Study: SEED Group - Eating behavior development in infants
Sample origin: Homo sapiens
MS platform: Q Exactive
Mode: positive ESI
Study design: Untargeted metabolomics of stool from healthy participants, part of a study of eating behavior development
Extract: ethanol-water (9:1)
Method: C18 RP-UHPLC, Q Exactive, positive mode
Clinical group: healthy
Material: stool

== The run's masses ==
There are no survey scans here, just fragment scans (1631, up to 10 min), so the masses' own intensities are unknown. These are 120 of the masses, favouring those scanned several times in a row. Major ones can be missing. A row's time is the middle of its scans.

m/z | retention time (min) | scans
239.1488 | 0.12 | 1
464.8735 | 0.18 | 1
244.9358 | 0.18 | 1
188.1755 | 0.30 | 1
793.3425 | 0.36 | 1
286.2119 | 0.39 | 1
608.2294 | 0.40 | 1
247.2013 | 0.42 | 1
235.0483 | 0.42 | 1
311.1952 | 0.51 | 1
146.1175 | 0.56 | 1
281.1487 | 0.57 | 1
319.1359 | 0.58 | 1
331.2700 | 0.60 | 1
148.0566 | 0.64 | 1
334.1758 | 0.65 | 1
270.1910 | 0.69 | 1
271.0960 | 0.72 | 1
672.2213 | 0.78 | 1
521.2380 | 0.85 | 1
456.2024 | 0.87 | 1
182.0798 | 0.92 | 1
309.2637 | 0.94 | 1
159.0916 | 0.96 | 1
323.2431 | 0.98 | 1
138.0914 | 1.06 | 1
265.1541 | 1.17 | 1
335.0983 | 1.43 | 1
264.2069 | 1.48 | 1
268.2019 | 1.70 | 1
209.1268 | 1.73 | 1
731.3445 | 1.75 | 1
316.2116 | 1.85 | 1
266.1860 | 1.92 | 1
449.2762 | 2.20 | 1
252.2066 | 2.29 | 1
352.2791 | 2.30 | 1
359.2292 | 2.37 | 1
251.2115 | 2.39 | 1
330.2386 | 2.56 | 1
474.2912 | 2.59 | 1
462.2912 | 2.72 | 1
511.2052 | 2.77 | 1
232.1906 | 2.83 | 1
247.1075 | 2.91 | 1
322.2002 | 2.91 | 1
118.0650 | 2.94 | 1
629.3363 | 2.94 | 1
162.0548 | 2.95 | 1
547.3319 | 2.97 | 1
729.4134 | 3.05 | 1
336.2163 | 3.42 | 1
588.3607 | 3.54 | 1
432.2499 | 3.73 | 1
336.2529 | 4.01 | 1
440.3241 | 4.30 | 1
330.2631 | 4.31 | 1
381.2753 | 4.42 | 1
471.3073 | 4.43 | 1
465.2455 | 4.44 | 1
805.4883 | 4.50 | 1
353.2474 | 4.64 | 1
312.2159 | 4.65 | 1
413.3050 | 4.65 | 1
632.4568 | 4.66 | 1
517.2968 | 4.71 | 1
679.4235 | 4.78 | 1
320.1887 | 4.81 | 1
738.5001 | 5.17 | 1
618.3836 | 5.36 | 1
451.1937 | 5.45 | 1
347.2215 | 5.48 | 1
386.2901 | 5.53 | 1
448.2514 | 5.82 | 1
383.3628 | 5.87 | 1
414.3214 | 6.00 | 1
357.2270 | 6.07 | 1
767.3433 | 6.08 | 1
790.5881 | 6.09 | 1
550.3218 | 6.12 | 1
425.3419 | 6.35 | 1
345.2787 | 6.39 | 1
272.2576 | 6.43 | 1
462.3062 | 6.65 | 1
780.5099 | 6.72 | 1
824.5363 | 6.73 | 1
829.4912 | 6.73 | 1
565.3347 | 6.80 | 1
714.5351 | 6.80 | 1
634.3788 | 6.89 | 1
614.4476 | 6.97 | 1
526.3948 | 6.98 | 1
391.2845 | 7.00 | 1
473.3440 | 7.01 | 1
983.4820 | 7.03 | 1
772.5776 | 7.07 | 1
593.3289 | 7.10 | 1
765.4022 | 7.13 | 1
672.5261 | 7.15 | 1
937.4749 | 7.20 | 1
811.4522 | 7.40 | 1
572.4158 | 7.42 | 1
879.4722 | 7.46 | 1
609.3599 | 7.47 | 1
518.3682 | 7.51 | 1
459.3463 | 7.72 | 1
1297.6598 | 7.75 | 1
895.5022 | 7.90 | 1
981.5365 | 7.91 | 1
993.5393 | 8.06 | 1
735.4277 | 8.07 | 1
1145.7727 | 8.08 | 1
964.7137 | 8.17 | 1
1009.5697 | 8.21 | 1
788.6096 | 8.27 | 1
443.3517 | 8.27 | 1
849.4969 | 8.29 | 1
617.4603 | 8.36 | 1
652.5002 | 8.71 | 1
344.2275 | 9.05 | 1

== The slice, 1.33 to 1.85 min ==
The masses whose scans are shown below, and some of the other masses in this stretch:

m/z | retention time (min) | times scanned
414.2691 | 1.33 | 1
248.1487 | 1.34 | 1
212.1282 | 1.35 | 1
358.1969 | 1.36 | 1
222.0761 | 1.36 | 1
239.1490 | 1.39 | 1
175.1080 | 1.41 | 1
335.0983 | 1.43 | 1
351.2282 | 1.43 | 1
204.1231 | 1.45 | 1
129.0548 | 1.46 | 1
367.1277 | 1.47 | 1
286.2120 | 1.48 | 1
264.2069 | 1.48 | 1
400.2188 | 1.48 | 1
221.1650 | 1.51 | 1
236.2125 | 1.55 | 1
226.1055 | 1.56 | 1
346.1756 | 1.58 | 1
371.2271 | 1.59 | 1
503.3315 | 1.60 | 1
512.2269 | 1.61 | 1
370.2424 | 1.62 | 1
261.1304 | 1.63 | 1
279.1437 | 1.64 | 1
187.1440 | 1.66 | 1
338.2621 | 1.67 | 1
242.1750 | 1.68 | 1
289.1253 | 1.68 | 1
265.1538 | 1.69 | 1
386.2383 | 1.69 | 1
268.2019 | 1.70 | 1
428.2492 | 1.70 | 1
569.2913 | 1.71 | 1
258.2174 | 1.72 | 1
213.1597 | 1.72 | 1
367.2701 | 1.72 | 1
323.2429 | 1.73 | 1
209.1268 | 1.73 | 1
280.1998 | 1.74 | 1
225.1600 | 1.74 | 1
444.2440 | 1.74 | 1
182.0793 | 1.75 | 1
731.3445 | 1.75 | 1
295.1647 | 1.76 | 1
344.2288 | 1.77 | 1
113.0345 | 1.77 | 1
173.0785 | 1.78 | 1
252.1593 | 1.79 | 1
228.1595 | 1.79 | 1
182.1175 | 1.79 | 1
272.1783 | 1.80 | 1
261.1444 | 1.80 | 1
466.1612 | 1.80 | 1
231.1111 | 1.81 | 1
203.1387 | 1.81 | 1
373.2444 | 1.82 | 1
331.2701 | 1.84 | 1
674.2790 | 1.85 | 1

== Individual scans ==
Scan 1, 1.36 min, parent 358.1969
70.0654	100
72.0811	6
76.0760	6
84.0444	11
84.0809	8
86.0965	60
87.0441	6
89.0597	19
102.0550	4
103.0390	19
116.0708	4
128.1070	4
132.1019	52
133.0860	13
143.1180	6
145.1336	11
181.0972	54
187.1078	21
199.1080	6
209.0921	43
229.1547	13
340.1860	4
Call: Fragments: 181.0972 C9H13N2O2+, 86.0965 C5H12N+, 70.0654 C4H8N+. Likely formula C16H27N3O6 ([M+H]+, ion C16H28N3O6+). (p = 0.94). Class: Carboxylic acids and derivatives.
Chance of each structure for C16H27N3O6 [M+H]+:
- Pro-Glu-Ile, CCC(C)C(NC(=O)C(CCC(=O)O)NC(=O)C1CCCN1)C(=O)O, p=12%
- Glu-Ile-Pro, CCC(C)C(NC(=O)C(N)CCC(=O)O)C(=O)N1CCCC1C(=O)O, p=3%
- something else, p=85%

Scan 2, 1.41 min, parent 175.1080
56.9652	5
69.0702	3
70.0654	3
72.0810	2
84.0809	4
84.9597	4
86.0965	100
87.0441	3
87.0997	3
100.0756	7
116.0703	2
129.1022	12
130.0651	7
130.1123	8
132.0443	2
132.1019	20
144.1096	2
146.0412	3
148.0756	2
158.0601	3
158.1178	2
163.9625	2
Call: Assigned ions: 132.1019 C6H14NO2+, 129.1022 C6H13N2O+, 100.0756 C5H10NO+, 86.0965 C5H12N+. Likely formula C7H14N2O3 ([M+H]+, ion C7H15N2O3+). (p = 0.95).
Chance of each structure for C7H14N2O3 [M+H]+:
- 2-(carbamoylamino)-3-methylpentanoic acid, CCC(C)C(NC(N)=O)C(=O)O, p=40%
- CC(C)CC(NC(N)=O)C(=O)O, p=4%
- something else, p=56%

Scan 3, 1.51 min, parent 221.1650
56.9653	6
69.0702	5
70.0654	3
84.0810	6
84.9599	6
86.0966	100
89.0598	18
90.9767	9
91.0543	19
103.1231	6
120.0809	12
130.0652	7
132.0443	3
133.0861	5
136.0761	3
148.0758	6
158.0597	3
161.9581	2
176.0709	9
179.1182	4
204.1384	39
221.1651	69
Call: Likely formula C13H20N2O ([M+H]+, ion C13H21N2O+). (p = 0.95). Class: Benzene and substituted derivatives.
Chance of each structure for C13H20N2O [M+H]+:
- N-(5-aminopentyl)-2-phenylacetamide, NCCCCCNC(=O)Cc1ccccc1 (in silico), p=23%
- something else, p=77%

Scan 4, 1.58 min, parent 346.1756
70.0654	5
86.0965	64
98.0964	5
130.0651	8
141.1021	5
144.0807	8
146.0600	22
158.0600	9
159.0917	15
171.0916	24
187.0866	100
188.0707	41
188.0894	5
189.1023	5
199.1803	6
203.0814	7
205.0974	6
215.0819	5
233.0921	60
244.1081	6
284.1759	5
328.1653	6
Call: Likely formula C18H23N3O4 ([M+H]+, ion C18H24N3O4+). (p = 0.89) Class: Carboxylic acids and derivatives.

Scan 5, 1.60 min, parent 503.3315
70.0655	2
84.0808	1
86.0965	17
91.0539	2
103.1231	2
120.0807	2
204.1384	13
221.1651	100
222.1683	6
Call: Fragments with one fitting formula: 86.0965 C5H12N+. Formula candidates: C25H47N2O8+ 0.47. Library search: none.

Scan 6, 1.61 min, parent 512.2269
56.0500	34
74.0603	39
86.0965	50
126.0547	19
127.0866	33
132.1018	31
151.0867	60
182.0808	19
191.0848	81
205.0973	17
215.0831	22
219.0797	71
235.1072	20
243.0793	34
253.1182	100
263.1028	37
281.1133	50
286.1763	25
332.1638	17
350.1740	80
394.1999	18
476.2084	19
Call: Losses from the precursor: C6H10O5 to 350.1740, C6H12O6 to 332.1638. Fragments with one fitting formula: 151.0867 C8H11N2O+, 86.0965 C5H12N+, 74.0603 C3H8NO+, 56.0500 C3H6N+. No confident formula. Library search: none.

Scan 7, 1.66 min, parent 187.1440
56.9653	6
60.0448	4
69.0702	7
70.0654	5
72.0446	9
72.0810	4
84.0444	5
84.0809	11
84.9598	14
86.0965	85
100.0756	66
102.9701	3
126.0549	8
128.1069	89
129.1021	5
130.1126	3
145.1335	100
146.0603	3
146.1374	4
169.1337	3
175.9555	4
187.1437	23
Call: Neutral losses: C2H2O (ketene) to 145.1335. Level 3: C9H18N2O2 | [M+H]+ | N-(5-acetamidopentyl)acetamide or isomer | CC(=O)NCCCCCNC(C)=O. Class: Organic acids and derivatives / Carboxylic acids and derivatives.

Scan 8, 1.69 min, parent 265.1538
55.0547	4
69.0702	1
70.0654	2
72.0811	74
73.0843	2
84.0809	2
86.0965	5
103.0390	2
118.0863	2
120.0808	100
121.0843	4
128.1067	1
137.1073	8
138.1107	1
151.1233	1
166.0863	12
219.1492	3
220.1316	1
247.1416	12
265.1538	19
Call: Assigned ions: 166.0863 C9H12NO2+, 120.0808 C8H10N+, 72.0811 C4H10N+. Neutral formula C14H20N2O3 ([M+H]+); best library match Valylphenylalanine, SMILES CC(C)C(N)C(O)=NC(Cc1ccccc1)C(=O)O. Compound class: Organic acids and derivatives > Carboxylic acids and derivatives.

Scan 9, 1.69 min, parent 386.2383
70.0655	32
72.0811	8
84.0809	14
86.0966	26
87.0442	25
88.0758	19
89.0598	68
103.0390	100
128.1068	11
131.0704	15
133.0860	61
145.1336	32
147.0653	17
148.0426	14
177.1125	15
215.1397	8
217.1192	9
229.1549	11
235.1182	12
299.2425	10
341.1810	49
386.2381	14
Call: Peaks explained: 341.1810 C14H29O9+, 103.0390 C4H7O3+, 89.0598 C4H9O2+. Ion formula C16H36NO9+; adduct and structure open. (p = 0.96)

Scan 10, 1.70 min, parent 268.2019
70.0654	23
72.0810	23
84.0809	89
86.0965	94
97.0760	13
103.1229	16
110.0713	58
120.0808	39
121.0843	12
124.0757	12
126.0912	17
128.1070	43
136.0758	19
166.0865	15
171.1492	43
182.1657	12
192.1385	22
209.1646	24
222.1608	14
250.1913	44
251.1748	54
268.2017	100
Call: Likely formula C14H22N2O2 ([M+NH4]+, ion C14H26N3O2+). (p = 0.89).
Chance of each structure for C14H22N2O2 [M+NH4]+:
- CC(=O)NCCCCCNCc1ccccc1O, p=13%
- something else, p=87%

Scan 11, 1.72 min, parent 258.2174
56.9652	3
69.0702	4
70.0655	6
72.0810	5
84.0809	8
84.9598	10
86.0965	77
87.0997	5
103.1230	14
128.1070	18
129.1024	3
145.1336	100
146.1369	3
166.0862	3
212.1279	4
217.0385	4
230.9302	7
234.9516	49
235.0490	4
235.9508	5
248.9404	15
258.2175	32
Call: Likely formula C13H27N3O2 ([M+H]+, ion C13H28N3O2+). (p = 0.97). Class: Carboxylic acids and derivatives.
Chance of each structure for C13H27N3O2 [M+H]+:
- CCC(C)C(N)C(=O)NCCCCCNC(C)=O (in silico), p=19%
- CC(=O)NCCCCCNC(=O)C(N)CC(C)C (in silico), p=3%
- something else, p=78%

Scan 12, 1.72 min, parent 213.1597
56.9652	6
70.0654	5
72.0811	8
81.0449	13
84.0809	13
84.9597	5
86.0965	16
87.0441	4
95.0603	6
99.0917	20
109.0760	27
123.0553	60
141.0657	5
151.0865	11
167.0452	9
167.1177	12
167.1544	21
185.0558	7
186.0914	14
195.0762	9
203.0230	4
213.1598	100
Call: Losses from the precursor: CH2O2 to 167.1544, C2H6O to 167.1177. Likely formula C11H20N2O2 ([M+H]+, ion C11H21N2O2+). (p = 0.75)

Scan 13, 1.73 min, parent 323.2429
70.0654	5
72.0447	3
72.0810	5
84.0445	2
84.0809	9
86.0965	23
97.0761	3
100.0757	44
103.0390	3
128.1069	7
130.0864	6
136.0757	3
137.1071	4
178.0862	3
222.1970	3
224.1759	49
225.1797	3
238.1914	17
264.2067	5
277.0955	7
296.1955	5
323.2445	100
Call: Fragments with one fitting formula: 130.0864 C6H12NO2+, 86.0965 C5H12N+, 84.0809 C5H10N+, 72.0810 C4H10N+, 70.0654 C4H8N+. No confident formula. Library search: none.

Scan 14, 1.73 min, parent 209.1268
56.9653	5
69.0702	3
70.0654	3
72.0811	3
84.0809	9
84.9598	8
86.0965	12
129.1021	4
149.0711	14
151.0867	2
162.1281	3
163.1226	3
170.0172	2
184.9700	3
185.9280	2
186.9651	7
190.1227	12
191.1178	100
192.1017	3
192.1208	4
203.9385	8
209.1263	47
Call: Appears at about the same time as scan 7, and together they fit one molecule, C9H18N2O2, as [M+H]+ there and [M+Na]+ here. So this ion is probably C9H18N2NaO2+.

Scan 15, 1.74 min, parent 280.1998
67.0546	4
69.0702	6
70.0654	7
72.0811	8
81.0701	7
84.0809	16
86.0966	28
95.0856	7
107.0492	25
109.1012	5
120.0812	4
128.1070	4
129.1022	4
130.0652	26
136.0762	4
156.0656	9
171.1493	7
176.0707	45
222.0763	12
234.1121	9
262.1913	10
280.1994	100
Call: Appears at about the same time as scan 11, and the two masses fit one molecule, C13H27N3O2, as [M+H]+ there and [M+Na]+ here. That would make the ion C13H27N3NaO2+.

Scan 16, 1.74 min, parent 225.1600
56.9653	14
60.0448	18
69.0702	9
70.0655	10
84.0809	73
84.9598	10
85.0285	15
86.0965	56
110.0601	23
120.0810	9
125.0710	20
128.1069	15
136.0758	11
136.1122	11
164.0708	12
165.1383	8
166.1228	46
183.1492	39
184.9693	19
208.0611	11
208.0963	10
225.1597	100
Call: Losses from the precursor: C2H2O to 183.1492, C2H4O2 to 165.1383. Assigned product ions: 183.1492 C10H19N2O+, 166.1228 C10H16NO+, 125.0710 C6H9N2O+, 110.0601 C6H8NO+, 86.0965 C5H12N+, 84.0809 C5H10N+. Tentative composition C12H21N2O2+. (p = 0.75)

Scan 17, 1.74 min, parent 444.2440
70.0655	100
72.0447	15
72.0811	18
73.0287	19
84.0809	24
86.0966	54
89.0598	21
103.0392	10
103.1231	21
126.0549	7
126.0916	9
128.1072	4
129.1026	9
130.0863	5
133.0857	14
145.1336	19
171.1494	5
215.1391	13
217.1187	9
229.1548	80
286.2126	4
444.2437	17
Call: Fragment formulas: 229.1548 C11H21N2O3+, 86.0966 C5H12N+, 70.0655 C4H8N+. Likely formula C19H33N5O7 ([M+H]+, ion C19H34N5O7+). (p = 0.93)

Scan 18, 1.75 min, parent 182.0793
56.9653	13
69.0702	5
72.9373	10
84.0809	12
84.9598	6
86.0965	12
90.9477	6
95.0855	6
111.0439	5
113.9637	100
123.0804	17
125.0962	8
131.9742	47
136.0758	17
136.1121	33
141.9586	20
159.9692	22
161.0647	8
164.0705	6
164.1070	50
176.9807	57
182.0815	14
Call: Tentative composition C7H13NNaO3+. This ion alone may not settle the call. Some main peaks are unassigned, so the spectrum may be mixed.

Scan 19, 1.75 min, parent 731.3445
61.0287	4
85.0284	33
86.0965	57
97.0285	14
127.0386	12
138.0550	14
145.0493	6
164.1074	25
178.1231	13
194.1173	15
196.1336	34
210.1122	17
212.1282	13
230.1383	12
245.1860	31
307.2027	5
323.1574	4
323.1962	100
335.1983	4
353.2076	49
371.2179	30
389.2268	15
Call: Fragment formulas: 353.2076 C18H29N2O5+, 323.1962 C17H27N2O4+, 196.1336 C11H18NO2+, 86.0965 C5H12N+. Level 4: C30H55N2O18+.

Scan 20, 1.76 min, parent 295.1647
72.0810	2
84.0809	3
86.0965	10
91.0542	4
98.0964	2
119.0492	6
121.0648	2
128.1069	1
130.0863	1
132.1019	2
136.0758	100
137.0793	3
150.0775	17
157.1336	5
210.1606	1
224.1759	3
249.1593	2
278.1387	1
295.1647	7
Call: Fragment formulas: 136.0758 C8H10NO+, 119.0492 C8H7O+, 86.0965 C5H12N+. Neutral formula C15H22N2O4 ([M+H]+); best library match H-Tyr-Leu-OH, SMILES C(c1ccc(O)cc1)C(N)C(=O)NC(CC(C)C)C(=O)O. Ambiguous: H-Tyr-Ile-OH (CCC(C)C(NC(=O)C(N)Cc1ccc(O)cc1)C(=O)O) fits too. (Organic acids and derivatives > Carboxylic acids and derivatives)

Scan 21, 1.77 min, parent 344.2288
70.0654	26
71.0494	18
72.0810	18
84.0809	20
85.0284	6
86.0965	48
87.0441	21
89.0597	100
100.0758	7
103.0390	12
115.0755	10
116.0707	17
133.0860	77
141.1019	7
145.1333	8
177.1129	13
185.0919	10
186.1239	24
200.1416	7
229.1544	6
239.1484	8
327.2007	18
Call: Tentative composition C14H34NO8+. (p = 0.82)

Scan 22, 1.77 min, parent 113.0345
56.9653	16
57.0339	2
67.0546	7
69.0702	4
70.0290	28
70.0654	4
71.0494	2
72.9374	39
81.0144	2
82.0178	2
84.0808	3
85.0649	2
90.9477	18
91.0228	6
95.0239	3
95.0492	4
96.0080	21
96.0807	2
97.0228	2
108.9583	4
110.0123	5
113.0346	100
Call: Losses from the precursor: NH3 to 96.0080, HNCO to 70.0290. Ion formula C4H5N2O2+; adduct and structure open.

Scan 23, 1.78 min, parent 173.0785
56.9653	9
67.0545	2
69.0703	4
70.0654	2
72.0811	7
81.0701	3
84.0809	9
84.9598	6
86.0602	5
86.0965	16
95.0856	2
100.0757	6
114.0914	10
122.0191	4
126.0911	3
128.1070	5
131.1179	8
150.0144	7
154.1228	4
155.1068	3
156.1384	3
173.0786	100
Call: Fragments with one fitting formula: 70.0654 C4H8N+. No confident formula. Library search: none.

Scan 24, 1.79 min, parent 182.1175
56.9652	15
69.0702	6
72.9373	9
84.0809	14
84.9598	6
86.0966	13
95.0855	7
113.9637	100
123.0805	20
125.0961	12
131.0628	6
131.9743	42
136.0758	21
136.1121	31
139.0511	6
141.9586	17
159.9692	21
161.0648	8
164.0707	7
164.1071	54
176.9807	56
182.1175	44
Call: Losses from the precursor: H2O to 164.1071, CH2O2 to 136.1121, C2H6O to 136.0758. Likely formula C10H15NO2 ([M+H]+, ion C10H16NO2+). Some main peaks are unassigned, so the spectrum may be mixed.

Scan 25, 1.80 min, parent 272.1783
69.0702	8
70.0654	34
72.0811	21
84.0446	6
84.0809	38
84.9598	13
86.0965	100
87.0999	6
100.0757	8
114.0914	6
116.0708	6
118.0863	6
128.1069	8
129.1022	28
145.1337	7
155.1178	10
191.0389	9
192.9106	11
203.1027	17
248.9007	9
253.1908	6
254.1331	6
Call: Fragments with one fitting formula: 86.0965 C5H12N+, 84.0809 C5H10N+, 72.0811 C4H10N+, 70.0654 C4H8N+, 69.0702 C5H9+. No confident formula. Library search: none.

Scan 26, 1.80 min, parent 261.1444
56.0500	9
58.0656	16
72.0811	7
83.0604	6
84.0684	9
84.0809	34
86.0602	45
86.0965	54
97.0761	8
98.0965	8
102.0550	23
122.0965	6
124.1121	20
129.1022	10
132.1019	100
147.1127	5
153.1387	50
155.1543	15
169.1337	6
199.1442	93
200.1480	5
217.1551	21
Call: Losses from the precursor: CO2 to 217.1551, C5H7NO3 to 132.1019, C5H8O4 to 129.1022, C8H13NO5 to 58.0656. Fragment formulas: 199.1442 C10H19N2O2+, 153.1387 C9H17N2+, 132.1019 C6H14NO2+, 86.0965 C5H12N+, 86.0602 C4H8NO+, 84.0809 C5H10N+. Likely formula C11H20N2O5 ([M+H]+, ion C11H21N2O5+). (p = 0.80). Class: Carboxylic acids and derivatives.
Chance of each structure for C11H20N2O5 [M+H]+:
- Gaburedin B, CC(C)CC(NC(=O)NCCCC(=O)O)C(=O)O, p=9%
- gamma-Glutamylleucine, CC(C)CC(NC(=O)CCC(N)C(=O)O)C(=O)O, p=5%
- Glu-Leu, CC(C)CC(NC(=O)C(N)CCC(=O)O)C(=O)O, p=4%
- something else, p=82%

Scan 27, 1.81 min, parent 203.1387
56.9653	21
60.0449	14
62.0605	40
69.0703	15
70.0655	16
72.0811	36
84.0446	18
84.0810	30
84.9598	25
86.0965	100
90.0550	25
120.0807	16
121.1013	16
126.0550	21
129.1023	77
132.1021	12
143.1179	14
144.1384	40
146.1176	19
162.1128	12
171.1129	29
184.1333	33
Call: Assigned ions: 144.1384 C8H18NO+, 129.1023 C6H13N2O+, 86.0965 C5H12N+, 84.0810 C5H10N+, 72.0811 C4H10N+, 62.0605 C2H8NO+. Ion formula C9H19N2O3+; adduct and structure open. (p = 0.99)

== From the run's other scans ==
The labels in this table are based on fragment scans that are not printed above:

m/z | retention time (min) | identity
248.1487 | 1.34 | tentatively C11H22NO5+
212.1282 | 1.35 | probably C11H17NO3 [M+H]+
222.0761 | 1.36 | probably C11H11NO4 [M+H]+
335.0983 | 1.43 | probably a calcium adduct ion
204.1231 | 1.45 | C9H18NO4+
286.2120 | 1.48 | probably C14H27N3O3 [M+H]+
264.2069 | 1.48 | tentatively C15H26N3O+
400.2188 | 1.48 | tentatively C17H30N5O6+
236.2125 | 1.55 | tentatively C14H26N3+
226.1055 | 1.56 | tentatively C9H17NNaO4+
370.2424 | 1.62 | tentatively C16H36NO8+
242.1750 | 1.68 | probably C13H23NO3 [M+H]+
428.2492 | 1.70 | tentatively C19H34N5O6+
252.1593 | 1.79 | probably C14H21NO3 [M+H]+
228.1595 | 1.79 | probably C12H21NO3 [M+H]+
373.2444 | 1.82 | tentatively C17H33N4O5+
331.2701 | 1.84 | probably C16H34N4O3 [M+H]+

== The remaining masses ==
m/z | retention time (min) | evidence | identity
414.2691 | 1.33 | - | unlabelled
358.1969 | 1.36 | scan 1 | probably C16H27N3O6 [M+H]+
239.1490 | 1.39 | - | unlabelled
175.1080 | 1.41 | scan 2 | probably C7H14N2O3 [M+H]+
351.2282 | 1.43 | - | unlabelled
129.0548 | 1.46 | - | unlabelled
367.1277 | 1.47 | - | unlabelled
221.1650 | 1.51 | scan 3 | probably C13H20N2O [M+H]+
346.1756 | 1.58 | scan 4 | probably C18H23N3O4 [M+H]+
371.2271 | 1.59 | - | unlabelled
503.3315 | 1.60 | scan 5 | unlabelled
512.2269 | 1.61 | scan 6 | unlabelled
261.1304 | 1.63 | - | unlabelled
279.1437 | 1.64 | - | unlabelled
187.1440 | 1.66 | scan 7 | tentatively N-(5-acetamidopentyl)acetamide or an isomer, C9H18N2O2 [M+H]+
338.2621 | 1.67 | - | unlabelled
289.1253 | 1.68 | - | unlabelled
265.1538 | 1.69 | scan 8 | putatively Valylphenylalanine, C14H20N2O3 [M+H]+
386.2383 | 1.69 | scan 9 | C16H36NO9+
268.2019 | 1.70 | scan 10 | probably C14H22N2O2 [M+NH4]+
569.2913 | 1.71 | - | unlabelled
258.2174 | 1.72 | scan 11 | probably C13H27N3O2 [M+H]+
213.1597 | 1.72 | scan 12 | probably C11H20N2O2 [M+H]+
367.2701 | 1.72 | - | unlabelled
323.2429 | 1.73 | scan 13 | unlabelled
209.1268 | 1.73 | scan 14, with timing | probably [M+Na]+ of the molecule that gives 187.1440 (tentatively N-(5-acetamidopentyl)acetamide or an isomer)
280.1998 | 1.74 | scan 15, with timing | probably [M+Na]+ of the molecule that gives 258.2174 (C13H27N3O2)
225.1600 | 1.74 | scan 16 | tentatively C12H21N2O2+
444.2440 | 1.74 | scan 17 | probably C19H33N5O7 [M+H]+
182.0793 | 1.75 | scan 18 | tentatively C7H13NNaO3+ (the spectrum may be mixed)
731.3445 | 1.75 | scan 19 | C30H55N2O18+
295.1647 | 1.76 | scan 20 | putatively H-Tyr-Leu-OH or an isomer, C15H22N2O4 [M+H]+
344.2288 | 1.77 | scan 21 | tentatively C14H34NO8+
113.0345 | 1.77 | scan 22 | probably C4H5N2O2+
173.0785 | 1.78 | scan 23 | unlabelled
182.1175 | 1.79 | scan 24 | probably C10H15NO2 [M+H]+ (the spectrum may be mixed)
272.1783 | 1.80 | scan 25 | unlabelled
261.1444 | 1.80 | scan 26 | probably C11H20N2O5 [M+H]+
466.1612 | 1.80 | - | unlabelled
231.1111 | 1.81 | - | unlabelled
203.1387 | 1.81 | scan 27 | C9H19N2O3+
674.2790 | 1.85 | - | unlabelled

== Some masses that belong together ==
- At 1.66 min, 2 masses probably come from one molecule, tentatively N-(5-acetamidopentyl)acetamide or an isomer (C9H18N2O2): 187.1440 [M+H]+ and 209.1268 [M+Na]+.
- At 1.72 min, 2 masses probably come from one molecule, C13H27N3O2: 258.2174 [M+H]+ and 280.1998 [M+Na]+.